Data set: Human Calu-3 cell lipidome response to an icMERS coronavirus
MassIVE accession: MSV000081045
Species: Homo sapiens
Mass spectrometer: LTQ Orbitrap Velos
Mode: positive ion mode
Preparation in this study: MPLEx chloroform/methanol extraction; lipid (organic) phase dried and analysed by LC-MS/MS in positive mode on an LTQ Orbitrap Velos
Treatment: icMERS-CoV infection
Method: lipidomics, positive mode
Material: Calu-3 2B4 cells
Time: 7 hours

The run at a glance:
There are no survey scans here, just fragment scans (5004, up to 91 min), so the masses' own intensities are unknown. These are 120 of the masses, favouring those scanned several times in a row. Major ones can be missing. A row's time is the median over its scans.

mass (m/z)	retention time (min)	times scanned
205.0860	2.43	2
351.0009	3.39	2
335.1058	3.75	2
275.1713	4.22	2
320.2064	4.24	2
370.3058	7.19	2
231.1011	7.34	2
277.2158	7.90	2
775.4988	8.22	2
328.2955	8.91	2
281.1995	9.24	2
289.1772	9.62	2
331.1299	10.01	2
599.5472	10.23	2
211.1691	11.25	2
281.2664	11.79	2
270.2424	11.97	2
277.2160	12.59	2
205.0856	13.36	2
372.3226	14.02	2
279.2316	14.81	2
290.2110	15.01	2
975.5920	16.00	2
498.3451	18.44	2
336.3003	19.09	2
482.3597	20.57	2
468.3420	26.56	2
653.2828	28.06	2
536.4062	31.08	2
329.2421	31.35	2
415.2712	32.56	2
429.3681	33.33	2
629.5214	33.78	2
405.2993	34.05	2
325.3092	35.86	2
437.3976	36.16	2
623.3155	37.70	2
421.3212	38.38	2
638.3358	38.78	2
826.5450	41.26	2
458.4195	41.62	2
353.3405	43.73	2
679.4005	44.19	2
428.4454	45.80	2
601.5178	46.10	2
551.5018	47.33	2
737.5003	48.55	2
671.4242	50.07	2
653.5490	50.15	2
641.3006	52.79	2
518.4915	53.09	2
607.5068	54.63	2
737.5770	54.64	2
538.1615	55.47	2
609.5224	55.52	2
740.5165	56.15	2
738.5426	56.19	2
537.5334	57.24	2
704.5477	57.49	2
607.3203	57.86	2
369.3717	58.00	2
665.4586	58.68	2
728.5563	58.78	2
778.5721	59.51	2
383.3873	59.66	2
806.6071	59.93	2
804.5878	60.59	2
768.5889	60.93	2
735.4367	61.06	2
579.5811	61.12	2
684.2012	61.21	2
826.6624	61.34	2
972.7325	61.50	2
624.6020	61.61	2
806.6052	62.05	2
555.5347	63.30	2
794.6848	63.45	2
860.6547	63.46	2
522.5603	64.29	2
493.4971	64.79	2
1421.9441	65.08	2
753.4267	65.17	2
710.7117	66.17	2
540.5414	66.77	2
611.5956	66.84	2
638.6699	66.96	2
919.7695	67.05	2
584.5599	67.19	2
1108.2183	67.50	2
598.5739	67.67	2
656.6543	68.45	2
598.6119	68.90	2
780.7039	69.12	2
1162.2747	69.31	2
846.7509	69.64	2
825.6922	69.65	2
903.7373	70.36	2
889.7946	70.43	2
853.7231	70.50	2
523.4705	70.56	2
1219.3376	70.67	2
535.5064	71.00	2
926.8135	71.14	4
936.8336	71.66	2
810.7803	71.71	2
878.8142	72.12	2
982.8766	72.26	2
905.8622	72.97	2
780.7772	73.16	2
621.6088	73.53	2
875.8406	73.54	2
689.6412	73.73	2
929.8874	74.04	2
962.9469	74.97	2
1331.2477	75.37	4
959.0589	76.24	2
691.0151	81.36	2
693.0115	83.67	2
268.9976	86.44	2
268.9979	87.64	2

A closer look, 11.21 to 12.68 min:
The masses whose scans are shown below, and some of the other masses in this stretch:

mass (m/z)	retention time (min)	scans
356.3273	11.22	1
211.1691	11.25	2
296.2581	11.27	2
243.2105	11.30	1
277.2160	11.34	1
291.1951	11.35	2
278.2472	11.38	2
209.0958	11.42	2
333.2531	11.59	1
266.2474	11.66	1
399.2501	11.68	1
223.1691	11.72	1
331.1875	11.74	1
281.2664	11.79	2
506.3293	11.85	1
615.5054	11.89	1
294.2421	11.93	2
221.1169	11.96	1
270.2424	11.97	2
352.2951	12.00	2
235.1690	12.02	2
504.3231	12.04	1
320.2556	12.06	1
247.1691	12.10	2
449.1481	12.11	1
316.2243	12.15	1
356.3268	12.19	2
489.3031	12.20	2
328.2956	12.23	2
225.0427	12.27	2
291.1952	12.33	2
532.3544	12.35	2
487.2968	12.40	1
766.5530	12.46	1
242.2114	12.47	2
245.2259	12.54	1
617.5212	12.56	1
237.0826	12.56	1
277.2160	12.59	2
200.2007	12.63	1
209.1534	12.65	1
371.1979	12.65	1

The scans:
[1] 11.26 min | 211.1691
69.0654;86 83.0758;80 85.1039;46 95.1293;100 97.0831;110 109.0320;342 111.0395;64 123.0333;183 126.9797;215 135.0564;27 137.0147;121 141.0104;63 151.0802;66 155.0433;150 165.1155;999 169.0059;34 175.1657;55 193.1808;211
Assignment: Composition C13H23O2+; not identified further. This scan alone may not settle the call. Much of the strong signal is not assigned to this ion.

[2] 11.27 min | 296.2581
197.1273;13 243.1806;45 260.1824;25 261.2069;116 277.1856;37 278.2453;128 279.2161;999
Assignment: Ion formula probably C18H34NO2+. Much of the strong signal is not assigned to this ion.

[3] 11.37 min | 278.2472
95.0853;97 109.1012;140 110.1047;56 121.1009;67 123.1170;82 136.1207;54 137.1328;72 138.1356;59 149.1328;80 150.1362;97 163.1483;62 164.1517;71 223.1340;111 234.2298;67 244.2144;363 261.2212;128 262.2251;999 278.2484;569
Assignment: Composition C18H32NO+; not identified further. This scan alone may not settle the call. Much of the strong signal is not assigned to this ion.

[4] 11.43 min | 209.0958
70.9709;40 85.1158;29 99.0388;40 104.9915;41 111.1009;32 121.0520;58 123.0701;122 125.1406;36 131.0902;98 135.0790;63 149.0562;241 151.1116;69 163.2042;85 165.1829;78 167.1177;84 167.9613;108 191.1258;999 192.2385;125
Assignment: Composition C15H13O+; not identified further. This scan alone may not settle the call. Much of the strong signal is not assigned to this ion.

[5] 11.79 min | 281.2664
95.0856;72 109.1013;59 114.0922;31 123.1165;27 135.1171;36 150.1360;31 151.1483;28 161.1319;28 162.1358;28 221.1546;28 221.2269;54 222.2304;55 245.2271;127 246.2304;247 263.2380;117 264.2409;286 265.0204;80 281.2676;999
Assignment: Composition C18H34NO+; not identified further. The selected precursor is its M+1 isotope peak.

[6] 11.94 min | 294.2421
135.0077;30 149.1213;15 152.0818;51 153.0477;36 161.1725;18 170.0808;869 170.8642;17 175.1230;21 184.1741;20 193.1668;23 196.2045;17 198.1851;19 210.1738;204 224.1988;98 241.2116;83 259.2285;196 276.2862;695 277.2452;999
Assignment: Ion formula probably C18H32NO2+. Much of the strong signal is not assigned to this ion.

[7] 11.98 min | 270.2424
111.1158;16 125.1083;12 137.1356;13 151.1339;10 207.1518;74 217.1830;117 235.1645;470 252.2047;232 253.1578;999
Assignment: Ion formula probably C16H32NO2+. Much of the strong signal is not assigned to this ion.

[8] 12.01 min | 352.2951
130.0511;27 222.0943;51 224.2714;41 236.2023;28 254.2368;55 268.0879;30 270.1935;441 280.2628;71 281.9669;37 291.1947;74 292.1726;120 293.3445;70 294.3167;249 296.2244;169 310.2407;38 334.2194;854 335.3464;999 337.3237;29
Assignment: Ion formula probably C20H38N3O2+. This scan alone may not settle the call. Much of the strong signal is not assigned to this ion.

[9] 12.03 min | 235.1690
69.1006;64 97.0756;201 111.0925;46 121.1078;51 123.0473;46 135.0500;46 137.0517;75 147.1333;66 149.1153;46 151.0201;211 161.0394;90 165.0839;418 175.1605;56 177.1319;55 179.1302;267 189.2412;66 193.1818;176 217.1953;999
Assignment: Composition C15H23O2+; not identified further. This scan alone may not settle the call. Much of the strong signal is not assigned to this ion.

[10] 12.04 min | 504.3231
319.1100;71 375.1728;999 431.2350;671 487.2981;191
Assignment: Ion formula probably C29H47NO4P+. (p = 0.59).
Chance of each structure for C29H43O4P [M+NH4]+: CC(C)(C)c1cc2c(c(C(C)(C)C)c1)OP(=O)(O)Oc1c(cc(C(C)(C)C)cc1C(C)(C)C)C2 0.47; not listed 0.53

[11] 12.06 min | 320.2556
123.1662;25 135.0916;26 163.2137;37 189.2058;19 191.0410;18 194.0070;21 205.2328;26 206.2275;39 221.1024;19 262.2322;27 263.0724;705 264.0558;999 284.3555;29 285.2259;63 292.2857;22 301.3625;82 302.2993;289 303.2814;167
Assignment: Ion formula probably C18H35NNaO2+. This ion alone may not settle the call. Much of the strong signal is not assigned to this ion.

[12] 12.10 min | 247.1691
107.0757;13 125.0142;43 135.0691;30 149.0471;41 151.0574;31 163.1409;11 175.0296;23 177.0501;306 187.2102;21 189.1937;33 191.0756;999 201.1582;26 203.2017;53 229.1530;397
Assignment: Composition C16H23O2+; not identified further. This scan alone may not settle the call. Much of the strong signal is not assigned to this ion.

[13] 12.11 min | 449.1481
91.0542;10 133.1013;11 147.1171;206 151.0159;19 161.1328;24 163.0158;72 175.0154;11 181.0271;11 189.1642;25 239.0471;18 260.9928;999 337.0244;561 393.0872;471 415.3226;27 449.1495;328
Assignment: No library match. Ranked ion formulas (unconfirmed): C19H31O8P2+, score 0.36; C24H27NaO5P+, score 0.08. Precursor loses C4H8 to 393.0872. By mass alone: 147.1171 C11H15+.

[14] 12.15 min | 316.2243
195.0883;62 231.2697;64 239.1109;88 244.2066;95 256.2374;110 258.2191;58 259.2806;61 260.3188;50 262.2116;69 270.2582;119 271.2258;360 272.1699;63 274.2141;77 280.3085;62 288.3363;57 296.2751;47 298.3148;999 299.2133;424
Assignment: Ion formula probably C18H31NNaO2+. This ion alone may not settle the call. Much of the strong signal is not assigned to this ion.

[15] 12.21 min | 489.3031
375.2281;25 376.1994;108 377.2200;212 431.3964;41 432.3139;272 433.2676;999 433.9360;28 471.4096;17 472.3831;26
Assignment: Ion formula probably C29H44O4P+. The selected precursor is its M+2 isotope peak. (p = 0.59)

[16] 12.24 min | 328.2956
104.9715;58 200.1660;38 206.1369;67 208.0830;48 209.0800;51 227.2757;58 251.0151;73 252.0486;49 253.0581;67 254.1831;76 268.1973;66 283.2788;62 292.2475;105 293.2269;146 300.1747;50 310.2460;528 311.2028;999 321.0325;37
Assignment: Ion formula probably C18H38N3O2+. This scan alone may not settle the call. Much of the strong signal is not assigned to this ion.

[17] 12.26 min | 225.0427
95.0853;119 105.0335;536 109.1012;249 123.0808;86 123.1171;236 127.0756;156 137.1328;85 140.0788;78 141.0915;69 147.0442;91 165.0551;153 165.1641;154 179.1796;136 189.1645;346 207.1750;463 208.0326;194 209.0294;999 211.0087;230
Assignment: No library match. Formula: undetermined. By mass alone: 127.0756 C7H11O2+.

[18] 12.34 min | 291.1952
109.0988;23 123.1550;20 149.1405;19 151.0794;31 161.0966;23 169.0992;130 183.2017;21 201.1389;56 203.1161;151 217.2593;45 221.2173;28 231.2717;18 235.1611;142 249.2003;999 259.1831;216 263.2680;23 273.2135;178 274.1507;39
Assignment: Composition C18H27O3+; not identified further. This scan alone may not settle the call. Much of the strong signal is not assigned to this ion.

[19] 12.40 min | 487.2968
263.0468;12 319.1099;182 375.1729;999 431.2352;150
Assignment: Fragments: 431.2352 C25H36O4P+, 375.1729 C21H28O4P+, 319.1099 C17H20O4P+. [M+H]+ of C29H43O4P; best candidate, uncertain: CC(C)(C)c1cc2c(c(C(C)(C)C)c1)OP(=O)(O)Oc1c(cc(C(C)(C)C)cc1C(C)(C)C)C2. (p = 0.54). Likely class: Organic phosphoric acids and derivatives.
Chance of each structure for C29H43O4P [M+H]+: CC(C)(C)c1cc2c(c(C(C)(C)C)c1)OP(=O)(O)Oc1c(cc(C(C)(C)C)cc1C(C)(C)C)C2 0.54; CC(C)(C)c1ccc2c(C(C)(C)C)c1Cc1c(C(C)(C)C)ccc(c1C(C)(C)C)OP(=O)(O)O2 0.04; COP1(=O)Oc2c(cc(C(C)(C)C)cc2C(C)(C)C)-c2cc(C(C)(C)C)cc(C(C)(C)C)c2O1 0.04; CC(C)(C)c1cc2c(c(C(C)(C)C)c1)Cc1c(cc(C(C)(C)C)cc1C(C)(C)C)OP(=O)(O)O2 0.04; not listed 0.34

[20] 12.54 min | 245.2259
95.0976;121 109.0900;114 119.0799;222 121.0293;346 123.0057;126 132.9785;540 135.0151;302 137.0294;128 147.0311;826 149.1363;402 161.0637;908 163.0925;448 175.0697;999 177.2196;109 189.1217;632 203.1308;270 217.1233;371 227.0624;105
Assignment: Composition C18H29+; not identified further. This scan alone may not settle the call. Much of the strong signal is not assigned to this ion.

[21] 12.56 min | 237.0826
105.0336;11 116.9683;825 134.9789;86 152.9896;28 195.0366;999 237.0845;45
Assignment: Reads as inorganic or metal-containing ion. (p = 0.93)

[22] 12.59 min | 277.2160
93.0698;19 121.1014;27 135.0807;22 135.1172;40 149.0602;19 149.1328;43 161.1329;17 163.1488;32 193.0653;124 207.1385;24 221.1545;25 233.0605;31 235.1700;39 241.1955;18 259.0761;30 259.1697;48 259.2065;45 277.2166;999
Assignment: Assigned ions: 259.2065 C18H27O+, 235.1700 C15H23O2+, 163.1488 C12H19+, 149.1328 C11H17+, 135.1172 C10H15+, 121.1014 C9H13+. Composition C18H29O2+; not identified further. (p = 1.00)

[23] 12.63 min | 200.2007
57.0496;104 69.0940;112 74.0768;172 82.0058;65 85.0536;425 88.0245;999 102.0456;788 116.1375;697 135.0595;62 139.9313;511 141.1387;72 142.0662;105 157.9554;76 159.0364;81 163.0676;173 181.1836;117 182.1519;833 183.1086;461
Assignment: Ion formula probably C12H26NO+. Much of the strong signal is not assigned to this ion.

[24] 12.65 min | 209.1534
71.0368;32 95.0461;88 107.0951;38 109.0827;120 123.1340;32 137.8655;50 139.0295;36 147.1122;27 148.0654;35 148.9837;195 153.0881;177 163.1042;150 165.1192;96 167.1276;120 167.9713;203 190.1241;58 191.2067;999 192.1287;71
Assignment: Ion formula probably C13H21O2+. This scan alone may not settle the call. Much of the strong signal is not assigned to this ion.

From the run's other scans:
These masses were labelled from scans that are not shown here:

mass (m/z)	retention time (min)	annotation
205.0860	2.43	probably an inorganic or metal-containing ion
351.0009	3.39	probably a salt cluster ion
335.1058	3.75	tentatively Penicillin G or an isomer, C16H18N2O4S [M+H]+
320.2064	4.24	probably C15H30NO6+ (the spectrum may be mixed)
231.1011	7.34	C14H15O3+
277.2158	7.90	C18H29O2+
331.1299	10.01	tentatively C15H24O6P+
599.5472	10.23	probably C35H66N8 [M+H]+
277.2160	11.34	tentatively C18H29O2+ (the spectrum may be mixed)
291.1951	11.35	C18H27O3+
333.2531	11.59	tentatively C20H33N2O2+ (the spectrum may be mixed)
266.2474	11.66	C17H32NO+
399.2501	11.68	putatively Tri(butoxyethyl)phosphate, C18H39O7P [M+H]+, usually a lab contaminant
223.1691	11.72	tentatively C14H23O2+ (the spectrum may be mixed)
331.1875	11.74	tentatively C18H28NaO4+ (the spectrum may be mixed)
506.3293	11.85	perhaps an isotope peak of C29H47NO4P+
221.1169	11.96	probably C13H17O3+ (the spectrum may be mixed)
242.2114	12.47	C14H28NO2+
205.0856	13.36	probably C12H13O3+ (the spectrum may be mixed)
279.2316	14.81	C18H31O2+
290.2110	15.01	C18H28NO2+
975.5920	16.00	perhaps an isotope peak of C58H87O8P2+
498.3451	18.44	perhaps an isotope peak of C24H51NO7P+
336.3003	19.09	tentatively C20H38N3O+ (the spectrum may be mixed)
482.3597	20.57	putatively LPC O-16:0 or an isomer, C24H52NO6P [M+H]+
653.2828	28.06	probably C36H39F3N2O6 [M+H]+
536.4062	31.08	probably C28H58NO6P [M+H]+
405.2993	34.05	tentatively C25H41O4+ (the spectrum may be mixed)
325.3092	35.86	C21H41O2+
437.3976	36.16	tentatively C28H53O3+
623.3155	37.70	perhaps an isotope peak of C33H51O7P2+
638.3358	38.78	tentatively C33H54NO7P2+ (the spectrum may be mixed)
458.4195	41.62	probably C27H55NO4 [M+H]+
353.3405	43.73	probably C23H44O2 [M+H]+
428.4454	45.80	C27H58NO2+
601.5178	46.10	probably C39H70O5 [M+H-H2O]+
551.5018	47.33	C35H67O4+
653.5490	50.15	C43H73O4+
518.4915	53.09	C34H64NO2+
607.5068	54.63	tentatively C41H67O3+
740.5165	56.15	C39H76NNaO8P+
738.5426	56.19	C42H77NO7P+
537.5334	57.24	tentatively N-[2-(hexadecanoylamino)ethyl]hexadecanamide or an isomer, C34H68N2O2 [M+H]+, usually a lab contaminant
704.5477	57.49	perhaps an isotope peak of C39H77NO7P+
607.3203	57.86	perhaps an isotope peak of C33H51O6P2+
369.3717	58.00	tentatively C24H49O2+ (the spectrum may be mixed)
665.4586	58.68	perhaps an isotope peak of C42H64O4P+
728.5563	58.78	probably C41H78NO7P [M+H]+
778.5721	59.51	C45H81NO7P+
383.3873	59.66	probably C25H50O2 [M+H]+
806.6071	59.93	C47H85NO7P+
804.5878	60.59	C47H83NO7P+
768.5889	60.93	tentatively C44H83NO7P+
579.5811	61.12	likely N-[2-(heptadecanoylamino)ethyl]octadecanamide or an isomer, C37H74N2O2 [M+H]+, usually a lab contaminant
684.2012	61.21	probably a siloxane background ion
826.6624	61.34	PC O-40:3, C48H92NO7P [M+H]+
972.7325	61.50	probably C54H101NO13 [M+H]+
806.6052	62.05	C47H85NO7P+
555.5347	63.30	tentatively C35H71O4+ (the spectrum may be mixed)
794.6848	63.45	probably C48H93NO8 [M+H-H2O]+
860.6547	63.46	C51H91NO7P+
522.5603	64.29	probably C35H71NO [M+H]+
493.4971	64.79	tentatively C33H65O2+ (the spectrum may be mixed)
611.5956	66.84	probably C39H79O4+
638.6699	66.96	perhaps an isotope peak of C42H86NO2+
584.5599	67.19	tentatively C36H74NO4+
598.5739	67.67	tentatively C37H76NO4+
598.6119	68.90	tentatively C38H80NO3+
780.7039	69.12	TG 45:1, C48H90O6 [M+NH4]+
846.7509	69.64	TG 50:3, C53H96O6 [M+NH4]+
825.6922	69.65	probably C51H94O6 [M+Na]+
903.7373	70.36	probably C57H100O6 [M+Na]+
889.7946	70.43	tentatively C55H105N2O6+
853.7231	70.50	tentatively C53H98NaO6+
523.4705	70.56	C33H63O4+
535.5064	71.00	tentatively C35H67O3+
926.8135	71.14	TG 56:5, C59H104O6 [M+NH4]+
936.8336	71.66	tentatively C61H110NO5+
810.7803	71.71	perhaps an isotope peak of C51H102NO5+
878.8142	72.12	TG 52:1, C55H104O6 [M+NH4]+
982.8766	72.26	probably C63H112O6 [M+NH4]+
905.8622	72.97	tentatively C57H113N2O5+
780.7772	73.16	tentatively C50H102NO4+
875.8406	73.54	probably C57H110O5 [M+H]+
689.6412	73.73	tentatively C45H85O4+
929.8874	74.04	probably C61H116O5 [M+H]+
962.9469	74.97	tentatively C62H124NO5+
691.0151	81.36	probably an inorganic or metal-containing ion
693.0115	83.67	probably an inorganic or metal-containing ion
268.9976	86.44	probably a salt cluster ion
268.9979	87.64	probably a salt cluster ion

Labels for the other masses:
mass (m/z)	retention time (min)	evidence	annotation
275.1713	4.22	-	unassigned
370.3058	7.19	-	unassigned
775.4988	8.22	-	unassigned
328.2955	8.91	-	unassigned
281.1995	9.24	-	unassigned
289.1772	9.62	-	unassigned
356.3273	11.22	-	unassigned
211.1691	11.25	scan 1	probably C13H23O2+ (the spectrum may be mixed)
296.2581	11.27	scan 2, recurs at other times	tentatively C18H34NO2+ (the spectrum may be mixed) (perhaps background, or a peak's tail)
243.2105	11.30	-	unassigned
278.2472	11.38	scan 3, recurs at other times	probably C18H32NO+ (the spectrum may be mixed) (perhaps background, or a peak's tail)
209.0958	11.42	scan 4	probably C15H13O+ (the spectrum may be mixed)
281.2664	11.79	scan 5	perhaps an isotope peak of C18H34NO+
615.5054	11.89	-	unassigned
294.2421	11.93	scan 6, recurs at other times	tentatively C18H32NO2+ (the spectrum may be mixed) (perhaps background, or a peak's tail)
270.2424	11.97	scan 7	tentatively C16H32NO2+ (the spectrum may be mixed)
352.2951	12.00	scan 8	tentatively C20H38N3O2+ (the spectrum may be mixed)
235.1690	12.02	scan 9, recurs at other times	probably C15H23O2+ (the spectrum may be mixed) (perhaps background, or a peak's tail)
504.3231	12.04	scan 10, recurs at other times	tentatively C29H47NO4P+ (perhaps background, or a peak's tail)
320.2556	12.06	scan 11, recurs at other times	tentatively C18H35NNaO2+ (the spectrum may be mixed) (perhaps background, or a peak's tail)
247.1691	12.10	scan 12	probably C16H23O2+ (the spectrum may be mixed)
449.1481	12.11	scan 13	unassigned
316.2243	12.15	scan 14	tentatively C18H31NNaO2+ (the spectrum may be mixed)
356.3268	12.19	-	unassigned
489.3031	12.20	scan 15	perhaps an isotope peak of C29H44O4P+
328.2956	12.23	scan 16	tentatively C18H38N3O2+ (the spectrum may be mixed)
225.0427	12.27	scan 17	unassigned
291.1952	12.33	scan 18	probably C18H27O3+ (the spectrum may be mixed)
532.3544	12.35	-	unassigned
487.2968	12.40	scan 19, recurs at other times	tentatively CC(C)(C)c1cc2c(c(C(C)(C)C)c1)OP(=O)(O)Oc1c(cc(C(C)(C)C)cc1C(C)(C)C)C2, C29H43O4P [M+H]+, usually a lab contaminant (perhaps background, or a peak's tail)
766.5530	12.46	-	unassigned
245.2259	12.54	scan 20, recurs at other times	probably C18H29+ (the spectrum may be mixed) (perhaps background, or a peak's tail)
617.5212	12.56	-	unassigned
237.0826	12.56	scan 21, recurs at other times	probably an inorganic or metal-containing ion (perhaps background, or a peak's tail)
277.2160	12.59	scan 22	C18H29O2+
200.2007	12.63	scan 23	tentatively C12H26NO+ (the spectrum may be mixed)
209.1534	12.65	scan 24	tentatively C13H21O2+ (the spectrum may be mixed)
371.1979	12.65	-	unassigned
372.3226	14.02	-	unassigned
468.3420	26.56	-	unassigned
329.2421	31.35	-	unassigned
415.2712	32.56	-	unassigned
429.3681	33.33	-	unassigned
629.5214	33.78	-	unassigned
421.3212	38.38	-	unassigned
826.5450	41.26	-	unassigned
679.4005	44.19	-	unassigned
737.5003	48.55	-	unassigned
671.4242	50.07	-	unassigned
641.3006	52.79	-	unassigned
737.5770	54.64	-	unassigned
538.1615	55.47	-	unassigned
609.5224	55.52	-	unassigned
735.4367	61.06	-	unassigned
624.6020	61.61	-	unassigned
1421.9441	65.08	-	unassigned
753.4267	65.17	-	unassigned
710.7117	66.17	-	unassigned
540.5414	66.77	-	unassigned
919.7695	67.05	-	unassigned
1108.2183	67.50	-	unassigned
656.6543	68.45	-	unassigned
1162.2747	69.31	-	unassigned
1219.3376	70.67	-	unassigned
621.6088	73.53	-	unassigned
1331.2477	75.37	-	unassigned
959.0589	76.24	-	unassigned